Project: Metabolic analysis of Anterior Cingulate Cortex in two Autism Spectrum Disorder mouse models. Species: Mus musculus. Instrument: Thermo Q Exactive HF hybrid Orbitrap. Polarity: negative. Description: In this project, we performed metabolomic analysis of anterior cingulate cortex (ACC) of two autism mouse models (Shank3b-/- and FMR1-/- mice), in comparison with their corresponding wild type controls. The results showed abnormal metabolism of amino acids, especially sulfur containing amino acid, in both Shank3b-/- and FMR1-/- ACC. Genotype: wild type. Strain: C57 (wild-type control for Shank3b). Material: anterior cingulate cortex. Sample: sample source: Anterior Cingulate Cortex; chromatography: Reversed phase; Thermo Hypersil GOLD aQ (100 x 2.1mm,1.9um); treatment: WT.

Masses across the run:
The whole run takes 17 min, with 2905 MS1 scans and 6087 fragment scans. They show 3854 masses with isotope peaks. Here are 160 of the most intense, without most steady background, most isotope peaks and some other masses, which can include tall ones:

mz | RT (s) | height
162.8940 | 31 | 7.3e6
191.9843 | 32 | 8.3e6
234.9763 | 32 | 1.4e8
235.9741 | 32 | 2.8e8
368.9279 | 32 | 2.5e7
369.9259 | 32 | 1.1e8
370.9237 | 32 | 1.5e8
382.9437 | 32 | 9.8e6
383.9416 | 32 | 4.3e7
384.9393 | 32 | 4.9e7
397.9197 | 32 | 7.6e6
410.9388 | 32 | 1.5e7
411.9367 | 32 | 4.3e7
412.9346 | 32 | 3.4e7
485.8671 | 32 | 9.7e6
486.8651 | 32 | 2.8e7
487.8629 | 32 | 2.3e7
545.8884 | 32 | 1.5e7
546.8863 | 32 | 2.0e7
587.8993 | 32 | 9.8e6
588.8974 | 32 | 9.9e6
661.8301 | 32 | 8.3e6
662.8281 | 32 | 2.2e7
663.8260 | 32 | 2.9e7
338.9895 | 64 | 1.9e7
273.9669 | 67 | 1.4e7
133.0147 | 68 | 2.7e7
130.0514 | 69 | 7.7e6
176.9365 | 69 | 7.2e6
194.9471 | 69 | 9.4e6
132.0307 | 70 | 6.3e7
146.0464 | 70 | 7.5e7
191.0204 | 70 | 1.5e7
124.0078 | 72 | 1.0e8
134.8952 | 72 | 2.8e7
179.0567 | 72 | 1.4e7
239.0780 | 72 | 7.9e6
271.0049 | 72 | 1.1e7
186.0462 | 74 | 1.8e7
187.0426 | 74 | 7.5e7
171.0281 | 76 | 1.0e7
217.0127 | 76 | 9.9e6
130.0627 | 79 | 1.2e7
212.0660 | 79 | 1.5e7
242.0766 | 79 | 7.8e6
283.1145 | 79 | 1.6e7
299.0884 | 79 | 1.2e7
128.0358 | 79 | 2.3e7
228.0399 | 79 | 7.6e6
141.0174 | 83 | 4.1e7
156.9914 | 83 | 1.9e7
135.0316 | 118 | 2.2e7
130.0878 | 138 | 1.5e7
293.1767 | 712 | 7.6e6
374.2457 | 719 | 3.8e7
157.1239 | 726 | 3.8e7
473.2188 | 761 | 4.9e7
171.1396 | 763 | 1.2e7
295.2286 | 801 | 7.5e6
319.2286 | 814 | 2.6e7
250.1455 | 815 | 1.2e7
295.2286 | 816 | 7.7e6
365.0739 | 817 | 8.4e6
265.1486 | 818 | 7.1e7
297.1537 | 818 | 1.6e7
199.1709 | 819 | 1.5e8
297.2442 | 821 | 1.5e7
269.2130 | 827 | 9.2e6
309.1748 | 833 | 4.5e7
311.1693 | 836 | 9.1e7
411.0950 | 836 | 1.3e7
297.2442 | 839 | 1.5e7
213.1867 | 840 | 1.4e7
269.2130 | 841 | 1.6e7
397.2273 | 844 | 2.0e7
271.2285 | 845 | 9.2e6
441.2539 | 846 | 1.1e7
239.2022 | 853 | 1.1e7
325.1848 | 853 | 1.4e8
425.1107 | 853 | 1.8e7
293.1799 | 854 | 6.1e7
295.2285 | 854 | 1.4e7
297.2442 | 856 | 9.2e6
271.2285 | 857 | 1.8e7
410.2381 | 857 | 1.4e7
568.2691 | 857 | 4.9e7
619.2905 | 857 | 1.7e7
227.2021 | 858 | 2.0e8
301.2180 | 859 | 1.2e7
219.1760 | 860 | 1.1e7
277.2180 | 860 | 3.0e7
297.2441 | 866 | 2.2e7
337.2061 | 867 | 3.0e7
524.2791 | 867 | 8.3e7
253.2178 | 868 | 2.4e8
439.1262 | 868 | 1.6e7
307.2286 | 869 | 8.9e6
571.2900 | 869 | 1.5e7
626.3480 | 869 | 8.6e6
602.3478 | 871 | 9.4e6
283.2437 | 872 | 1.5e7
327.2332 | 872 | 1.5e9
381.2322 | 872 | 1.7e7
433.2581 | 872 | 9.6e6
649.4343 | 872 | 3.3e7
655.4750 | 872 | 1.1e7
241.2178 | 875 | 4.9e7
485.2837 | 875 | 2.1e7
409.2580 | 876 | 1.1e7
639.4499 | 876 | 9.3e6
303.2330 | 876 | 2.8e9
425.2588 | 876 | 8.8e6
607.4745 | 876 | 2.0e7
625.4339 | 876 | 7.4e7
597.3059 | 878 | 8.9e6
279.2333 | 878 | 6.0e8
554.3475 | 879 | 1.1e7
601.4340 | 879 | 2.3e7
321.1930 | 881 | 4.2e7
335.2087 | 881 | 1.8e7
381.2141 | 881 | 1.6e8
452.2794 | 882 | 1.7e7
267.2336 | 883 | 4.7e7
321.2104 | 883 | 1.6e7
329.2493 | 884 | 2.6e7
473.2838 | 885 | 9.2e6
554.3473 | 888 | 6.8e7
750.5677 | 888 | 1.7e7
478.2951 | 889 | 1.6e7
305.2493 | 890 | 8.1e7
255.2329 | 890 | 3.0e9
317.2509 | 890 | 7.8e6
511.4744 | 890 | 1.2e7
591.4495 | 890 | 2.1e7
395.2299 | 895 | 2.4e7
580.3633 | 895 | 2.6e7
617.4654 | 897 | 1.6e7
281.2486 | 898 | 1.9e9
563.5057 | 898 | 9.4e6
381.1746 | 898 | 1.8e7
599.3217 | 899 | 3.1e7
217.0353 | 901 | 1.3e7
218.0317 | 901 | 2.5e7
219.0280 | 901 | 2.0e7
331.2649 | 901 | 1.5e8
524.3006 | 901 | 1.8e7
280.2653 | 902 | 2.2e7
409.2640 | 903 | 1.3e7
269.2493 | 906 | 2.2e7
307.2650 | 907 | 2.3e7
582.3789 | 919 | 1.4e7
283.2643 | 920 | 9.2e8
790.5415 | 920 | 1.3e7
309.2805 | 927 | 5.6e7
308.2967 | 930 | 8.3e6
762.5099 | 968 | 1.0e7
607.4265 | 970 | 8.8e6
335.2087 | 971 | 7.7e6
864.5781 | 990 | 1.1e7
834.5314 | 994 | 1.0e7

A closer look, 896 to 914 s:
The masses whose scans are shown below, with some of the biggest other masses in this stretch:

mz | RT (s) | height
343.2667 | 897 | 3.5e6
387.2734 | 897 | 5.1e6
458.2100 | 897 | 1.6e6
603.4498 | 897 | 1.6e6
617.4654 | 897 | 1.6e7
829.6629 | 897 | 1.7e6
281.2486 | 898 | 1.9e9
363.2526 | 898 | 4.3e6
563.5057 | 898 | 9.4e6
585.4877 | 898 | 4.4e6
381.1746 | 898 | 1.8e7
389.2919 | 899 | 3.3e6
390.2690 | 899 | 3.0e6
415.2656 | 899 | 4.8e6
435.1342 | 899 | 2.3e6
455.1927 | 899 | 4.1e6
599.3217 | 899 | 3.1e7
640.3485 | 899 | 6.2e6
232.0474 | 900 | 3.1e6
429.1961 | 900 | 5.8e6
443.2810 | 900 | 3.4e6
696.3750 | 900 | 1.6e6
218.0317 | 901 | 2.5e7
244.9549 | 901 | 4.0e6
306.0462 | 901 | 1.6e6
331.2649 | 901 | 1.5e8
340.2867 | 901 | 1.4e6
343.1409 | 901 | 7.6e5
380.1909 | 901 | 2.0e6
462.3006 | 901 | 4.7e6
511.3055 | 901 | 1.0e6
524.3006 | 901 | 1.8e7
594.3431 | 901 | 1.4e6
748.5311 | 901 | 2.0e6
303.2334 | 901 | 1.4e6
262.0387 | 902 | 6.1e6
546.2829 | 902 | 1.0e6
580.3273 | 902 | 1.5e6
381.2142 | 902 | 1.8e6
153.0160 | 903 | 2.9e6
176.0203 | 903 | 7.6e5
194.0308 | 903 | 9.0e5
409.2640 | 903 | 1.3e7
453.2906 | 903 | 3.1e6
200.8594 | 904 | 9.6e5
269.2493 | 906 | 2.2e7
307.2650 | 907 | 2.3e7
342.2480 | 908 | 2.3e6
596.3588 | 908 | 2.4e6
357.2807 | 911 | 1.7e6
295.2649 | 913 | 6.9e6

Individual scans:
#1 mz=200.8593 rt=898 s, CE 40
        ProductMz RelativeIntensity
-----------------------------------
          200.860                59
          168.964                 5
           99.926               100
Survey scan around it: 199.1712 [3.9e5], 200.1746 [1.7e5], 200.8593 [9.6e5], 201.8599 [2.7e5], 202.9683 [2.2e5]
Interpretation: Reads as inorganic or metal-containing ion.

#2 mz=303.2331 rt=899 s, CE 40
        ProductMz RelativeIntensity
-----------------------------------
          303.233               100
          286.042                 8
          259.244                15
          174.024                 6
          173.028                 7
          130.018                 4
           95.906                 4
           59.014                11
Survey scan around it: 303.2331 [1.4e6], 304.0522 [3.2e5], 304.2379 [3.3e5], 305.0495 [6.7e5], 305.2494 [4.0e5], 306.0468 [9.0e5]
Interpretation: Likely formula C20H32O2 ([M-H]-, ion C20H31O2-).

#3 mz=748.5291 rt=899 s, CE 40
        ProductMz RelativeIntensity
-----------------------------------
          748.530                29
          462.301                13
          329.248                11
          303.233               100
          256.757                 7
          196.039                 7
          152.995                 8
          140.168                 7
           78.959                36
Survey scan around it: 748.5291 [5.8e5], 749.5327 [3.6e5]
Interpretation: Likely formula C43H76NO7P ([M-H]-, ion C43H75NO7P-).
Peak assignments:
  78.959 O3P-
  196.039 C5H11NO5P-
  303.233 C20H31O2-
  462.301 C23H45NO6P-
  748.530 precursor

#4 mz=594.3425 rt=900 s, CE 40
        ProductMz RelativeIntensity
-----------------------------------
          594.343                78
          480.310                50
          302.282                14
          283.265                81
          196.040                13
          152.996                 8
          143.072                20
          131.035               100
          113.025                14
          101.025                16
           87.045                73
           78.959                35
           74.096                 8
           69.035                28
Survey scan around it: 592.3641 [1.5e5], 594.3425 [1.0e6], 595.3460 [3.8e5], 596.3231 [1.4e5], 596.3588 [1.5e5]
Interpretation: A weak lead: PC 20:1;O2, C28H54NO10P, [M-H]-. This scan alone may not settle the call.
Peak assignments:
  69.035 C4H5O-
  78.959 O3P-
  87.045 C4H7O2-
  101.025 C4H5O3-
  113.025 C5H5O3-
  131.035 C5H7O4-
  143.072 C7H11O3-
  152.996 C3H6O5P-
  196.040 C5H11NO5P-
  283.265 C18H35O2-
  480.310 C23H47NO7P-
  594.343 precursor

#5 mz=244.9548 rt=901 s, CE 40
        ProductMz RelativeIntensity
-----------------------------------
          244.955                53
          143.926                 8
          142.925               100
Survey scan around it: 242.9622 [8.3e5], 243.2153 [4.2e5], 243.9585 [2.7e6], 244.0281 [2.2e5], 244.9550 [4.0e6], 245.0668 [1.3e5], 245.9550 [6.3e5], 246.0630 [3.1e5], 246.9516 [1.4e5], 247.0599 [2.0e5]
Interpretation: C5H5BrF3N2O- fits the precursor's mass; [M-H]- of C5H6BrF3N2O. Structure not assigned.
Peak assignments:
  142.925 C3BrN2-
  244.955 precursor

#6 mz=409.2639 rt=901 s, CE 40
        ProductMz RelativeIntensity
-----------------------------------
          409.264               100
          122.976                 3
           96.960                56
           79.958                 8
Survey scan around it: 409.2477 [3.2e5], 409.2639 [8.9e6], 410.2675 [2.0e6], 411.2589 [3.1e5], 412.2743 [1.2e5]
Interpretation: [M-H]- of C20H42O6S; a weak lead is 2-(2-hexadecoxyethoxy)ethyl hydrogen sulfate, CCCCCCCCCCCCCCCCOCCOCCOS(=O)(=O)O or something close to it.
Peak assignments:
  96.960 HO4S-
  122.976 C2H3O4S-
  409.264 precursor

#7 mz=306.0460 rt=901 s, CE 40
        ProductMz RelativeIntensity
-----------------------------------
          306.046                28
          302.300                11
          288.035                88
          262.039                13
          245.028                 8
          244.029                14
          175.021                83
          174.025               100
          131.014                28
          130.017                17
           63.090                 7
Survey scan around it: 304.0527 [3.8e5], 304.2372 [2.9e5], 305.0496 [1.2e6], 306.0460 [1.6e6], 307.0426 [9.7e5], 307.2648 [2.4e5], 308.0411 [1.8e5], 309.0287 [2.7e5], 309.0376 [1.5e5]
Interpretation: Tentative formulas, best first: C14H10ClFN3O2- 0.18. Precursor loses H2O to 288.035.

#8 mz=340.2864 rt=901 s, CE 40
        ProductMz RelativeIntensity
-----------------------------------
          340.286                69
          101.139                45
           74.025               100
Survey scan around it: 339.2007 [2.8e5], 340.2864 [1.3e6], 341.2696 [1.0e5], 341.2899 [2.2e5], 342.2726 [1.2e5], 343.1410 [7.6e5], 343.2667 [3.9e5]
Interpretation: Tentative composition C20H38NO3-. This scan alone may not settle the call.
Possible structures for C20H39NO3 [M-H]- (probability):
  28% N-octadecanoyl-glycine, CCCCCCCCCCCCCCCCCC(=O)NCC(=O)O
  3% GABA-C16:0, CCCCCCCCCCCCCCCC(=O)NCCCC(=O)O
  69% something else
Peak assignments:
  74.025 C2H4NO2-
  340.286 precursor

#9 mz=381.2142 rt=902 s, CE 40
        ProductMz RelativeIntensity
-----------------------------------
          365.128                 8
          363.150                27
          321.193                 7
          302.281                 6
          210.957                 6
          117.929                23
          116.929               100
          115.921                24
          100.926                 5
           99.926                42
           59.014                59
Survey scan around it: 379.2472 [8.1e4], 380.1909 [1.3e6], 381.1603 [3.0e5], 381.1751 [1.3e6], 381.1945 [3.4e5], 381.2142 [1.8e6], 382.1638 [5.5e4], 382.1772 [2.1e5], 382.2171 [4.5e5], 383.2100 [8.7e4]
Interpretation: Tentative composition C17H33O9-. This scan alone may not settle the call. Much of the strong signal is not assigned to this ion. The spectrum may be mixed.

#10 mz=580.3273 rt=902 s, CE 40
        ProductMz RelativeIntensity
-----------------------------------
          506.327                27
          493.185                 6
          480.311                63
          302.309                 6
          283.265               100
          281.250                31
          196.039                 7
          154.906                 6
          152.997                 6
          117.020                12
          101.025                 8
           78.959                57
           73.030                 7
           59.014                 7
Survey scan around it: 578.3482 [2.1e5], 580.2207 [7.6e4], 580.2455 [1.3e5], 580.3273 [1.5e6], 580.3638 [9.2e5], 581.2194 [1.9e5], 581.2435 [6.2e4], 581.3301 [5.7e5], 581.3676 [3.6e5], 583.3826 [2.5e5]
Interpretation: Ion formula C27H51NO10P-; adduct and structure open.
Peak assignments:
  59.014 C2H3O2-
  73.030 C3H5O2-
  78.959 O3P-
  101.025 C4H5O3-
  117.020 C4H5O4-
  152.997 C3H6O5P-
  196.039 C5H11NO5P-
  281.250 C18H33O2-
  283.265 C18H35O2-
  480.311 C23H47NO7P-
  506.327 C25H49NO7P-

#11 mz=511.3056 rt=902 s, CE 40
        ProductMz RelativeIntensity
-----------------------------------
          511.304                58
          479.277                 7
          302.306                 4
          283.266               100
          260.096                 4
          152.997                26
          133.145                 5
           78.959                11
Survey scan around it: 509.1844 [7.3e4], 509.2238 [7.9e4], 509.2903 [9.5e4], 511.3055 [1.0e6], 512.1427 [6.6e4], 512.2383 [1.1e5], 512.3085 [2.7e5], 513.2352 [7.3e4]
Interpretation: A weak lead: LPG 18:0, C24H49O9P, [M-H]-.
Peak assignments:
  78.959 O3P-
  152.997 C3H6O5P-
  283.266 C18H35O2-
  511.304 precursor

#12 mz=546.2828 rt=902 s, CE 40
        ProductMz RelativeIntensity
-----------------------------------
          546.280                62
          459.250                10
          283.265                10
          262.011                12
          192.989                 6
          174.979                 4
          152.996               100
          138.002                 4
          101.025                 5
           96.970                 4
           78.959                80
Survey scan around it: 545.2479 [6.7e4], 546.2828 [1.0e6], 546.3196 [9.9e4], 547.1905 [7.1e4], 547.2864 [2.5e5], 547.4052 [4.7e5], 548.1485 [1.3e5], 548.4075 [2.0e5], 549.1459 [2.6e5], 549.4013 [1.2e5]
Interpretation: Likely the lipid LPS 18:0 (C24H48NO9P, [M+Na-2H]-). This ion alone may not settle the call.
Peak assignments:
  78.959 O3P-
  96.970 H2O4P-
  101.025 C4H5O3-
  174.979 C3H5NaO5P-
  192.989 C3H7NaO6P-
  262.011 C6H10NNaO7P-
  283.265 C18H35O2-
  459.250 C21H41NaO7P-
  546.280 precursor

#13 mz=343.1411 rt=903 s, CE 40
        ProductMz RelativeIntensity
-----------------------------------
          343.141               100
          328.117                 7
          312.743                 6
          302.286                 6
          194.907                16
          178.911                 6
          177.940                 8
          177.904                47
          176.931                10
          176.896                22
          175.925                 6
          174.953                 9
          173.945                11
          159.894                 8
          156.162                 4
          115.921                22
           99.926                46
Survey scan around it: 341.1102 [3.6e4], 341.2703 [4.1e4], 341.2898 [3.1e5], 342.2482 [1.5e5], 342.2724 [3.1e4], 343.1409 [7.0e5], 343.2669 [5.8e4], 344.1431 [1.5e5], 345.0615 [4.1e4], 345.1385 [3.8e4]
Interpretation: Tentative composition C16H23O8-. May be an in-source fragment. Much of the strong signal is not assigned to this ion.

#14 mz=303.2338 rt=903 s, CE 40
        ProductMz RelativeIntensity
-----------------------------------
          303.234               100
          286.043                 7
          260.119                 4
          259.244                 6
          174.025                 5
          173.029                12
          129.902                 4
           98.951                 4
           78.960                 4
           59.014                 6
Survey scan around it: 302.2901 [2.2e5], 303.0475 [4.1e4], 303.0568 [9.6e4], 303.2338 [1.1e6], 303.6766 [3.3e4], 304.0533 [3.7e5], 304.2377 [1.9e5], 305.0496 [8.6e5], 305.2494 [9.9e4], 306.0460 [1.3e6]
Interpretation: Ion formula C20H31O2-; adduct and structure open. This scan alone may not settle the call.

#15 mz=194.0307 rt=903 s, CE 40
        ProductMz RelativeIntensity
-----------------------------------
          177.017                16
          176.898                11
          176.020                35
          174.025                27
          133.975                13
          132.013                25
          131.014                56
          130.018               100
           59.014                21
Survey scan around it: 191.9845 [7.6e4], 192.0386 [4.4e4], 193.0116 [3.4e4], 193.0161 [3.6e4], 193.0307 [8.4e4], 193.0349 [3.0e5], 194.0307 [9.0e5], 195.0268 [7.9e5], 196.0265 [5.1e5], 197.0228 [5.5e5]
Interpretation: Precursor loses H2O to 176.020, HF to 174.025.

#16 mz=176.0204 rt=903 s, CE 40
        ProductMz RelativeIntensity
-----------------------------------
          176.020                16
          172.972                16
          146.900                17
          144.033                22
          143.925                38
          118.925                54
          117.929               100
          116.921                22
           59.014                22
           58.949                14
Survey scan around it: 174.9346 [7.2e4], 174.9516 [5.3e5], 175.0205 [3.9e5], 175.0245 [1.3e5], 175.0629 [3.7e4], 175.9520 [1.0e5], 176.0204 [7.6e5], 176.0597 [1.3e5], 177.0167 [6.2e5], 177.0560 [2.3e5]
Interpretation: Reads as inorganic or metal-containing ion.

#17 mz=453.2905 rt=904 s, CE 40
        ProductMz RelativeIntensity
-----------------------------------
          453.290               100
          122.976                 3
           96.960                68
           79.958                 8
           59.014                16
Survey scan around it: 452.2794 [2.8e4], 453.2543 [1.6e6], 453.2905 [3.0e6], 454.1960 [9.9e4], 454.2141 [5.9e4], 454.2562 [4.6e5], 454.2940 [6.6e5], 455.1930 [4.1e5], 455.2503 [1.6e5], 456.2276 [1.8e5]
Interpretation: Likely formula C22H46O7S ([M-H]-, ion C22H45O7S-).
Possible structures for C22H46O7S [M-H]- (probability):
  43% 2-[2-(2-hexadecoxyethoxy)ethoxy]ethyl hydrogen sulfate, CCCCCCCCCCCCCCCCOCCOCCOCCOS(=O)(=O)O
  57% something else
Peak assignments:
  59.014 C2H3O2-
  96.960 HO4S-
  122.976 C2H3O4S-
  453.290 precursor

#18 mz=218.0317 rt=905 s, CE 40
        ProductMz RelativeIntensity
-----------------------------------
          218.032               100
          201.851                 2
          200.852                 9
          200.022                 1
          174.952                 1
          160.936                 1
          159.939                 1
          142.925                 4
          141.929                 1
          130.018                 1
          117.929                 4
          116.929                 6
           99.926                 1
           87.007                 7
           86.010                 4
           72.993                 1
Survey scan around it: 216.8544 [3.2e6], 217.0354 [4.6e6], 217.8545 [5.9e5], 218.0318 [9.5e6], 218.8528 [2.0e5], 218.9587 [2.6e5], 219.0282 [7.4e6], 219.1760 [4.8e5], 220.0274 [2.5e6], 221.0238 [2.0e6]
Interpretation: Reads as inorganic or metal-containing ion.

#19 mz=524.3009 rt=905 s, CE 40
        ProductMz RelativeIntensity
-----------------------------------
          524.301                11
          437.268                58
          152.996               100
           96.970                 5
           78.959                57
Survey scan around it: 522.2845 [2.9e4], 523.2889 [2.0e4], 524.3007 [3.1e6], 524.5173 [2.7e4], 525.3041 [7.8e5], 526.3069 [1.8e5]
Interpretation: Appears at about the same time as scan 12, and together they fit one molecule, C24H48NO9P, as [M+Na-2H]- there and [M-H]- here. Lipid LPS 18:0 (C24H48NO9P, [M-H]-), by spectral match.
Peak assignments:
  78.959 O3P-
  152.996 C3H6O5P-
  437.268 C21H42O7P-
  524.301 precursor

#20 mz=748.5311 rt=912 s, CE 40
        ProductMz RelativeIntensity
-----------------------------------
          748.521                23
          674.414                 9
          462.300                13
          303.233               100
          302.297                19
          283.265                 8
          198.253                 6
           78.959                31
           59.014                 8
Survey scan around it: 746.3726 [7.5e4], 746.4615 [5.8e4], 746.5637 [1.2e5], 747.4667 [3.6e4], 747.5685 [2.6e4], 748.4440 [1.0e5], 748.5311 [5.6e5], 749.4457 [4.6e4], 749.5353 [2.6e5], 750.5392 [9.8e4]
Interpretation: Likely formula C43H76NO7P ([M-H]-, ion C43H75NO7P-).
Peak assignments:
  59.014 C2H3O2-
  78.959 O3P-
  283.265 C18H35O2-
  303.233 C20H31O2-
  462.300 C23H45NO6P-

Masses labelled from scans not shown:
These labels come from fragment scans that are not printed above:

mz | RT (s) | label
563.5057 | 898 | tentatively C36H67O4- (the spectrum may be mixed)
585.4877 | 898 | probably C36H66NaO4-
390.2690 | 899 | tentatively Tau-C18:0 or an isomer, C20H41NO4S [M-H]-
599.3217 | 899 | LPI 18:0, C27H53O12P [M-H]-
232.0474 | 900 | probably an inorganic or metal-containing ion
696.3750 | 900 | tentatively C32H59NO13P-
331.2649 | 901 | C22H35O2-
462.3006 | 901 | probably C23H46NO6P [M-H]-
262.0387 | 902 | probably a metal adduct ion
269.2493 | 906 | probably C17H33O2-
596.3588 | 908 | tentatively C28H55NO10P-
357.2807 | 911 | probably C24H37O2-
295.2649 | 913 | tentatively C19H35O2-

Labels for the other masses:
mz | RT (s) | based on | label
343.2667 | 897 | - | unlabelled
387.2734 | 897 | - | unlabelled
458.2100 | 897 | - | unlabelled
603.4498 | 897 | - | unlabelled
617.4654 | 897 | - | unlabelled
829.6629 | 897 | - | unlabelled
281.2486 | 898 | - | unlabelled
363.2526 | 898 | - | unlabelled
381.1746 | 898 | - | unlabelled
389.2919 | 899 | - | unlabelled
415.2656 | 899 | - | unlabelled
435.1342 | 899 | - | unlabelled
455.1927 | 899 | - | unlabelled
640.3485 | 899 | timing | probably [M+HCOO]- of the molecule that gives 594.3431 (tentatively PC 20:1;O2)
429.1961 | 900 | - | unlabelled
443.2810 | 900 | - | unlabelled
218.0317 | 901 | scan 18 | probably an inorganic or metal-containing ion
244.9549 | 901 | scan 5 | probably C5H6BrF3N2O [M-H]-
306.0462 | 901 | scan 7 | unlabelled
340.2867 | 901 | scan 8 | tentatively C20H38NO3-
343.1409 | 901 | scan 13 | tentatively C16H23O8- (the spectrum may be mixed)
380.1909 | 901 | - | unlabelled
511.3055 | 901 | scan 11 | tentatively LPG 18:0, C24H49O9P [M-H]-
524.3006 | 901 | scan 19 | putatively LPS 18:0, C24H48NO9P [M-H]-
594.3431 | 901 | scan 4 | tentatively PC 20:1;O2, C28H54NO10P [M-H]-
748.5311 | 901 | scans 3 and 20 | probably C43H76NO7P [M-H]-
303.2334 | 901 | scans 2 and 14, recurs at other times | probably C20H32O2 [M-H]- (perhaps background, or a peak's tail)
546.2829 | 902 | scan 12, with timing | probably [M+Na-2H]- of the molecule that gives 524.3006 (putatively LPS 18:0)
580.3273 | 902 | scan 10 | C27H51NO10P-
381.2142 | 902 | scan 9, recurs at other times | tentatively C17H33O9- (the spectrum may be mixed) (perhaps background, or a peak's tail)
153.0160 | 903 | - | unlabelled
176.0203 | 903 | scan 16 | probably an inorganic or metal-containing ion
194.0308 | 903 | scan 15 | unlabelled
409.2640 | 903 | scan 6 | tentatively 2-(2-hexadecoxyethoxy)ethyl hydrogen sulfate or an isomer, C20H42O6S [M-H]-, usually a lab contaminant
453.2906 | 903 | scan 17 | probably C22H46O7S [M-H]-
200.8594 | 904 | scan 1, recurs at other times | probably an inorganic or metal-containing ion (perhaps background, or a peak's tail)
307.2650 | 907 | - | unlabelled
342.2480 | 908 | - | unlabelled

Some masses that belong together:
- At 901 s, 2 masses probably come from one molecule, putatively LPS 18:0 (C24H48NO9P): 524.3006 [M-H]- and 546.2829 [M+Na-2H]-.
- At 901 s, 2 masses probably come from one molecule, tentatively PC 20:1;O2 (C28H54NO10P): 594.3431 [M-H]- and 640.3485 [M+HCOO]-.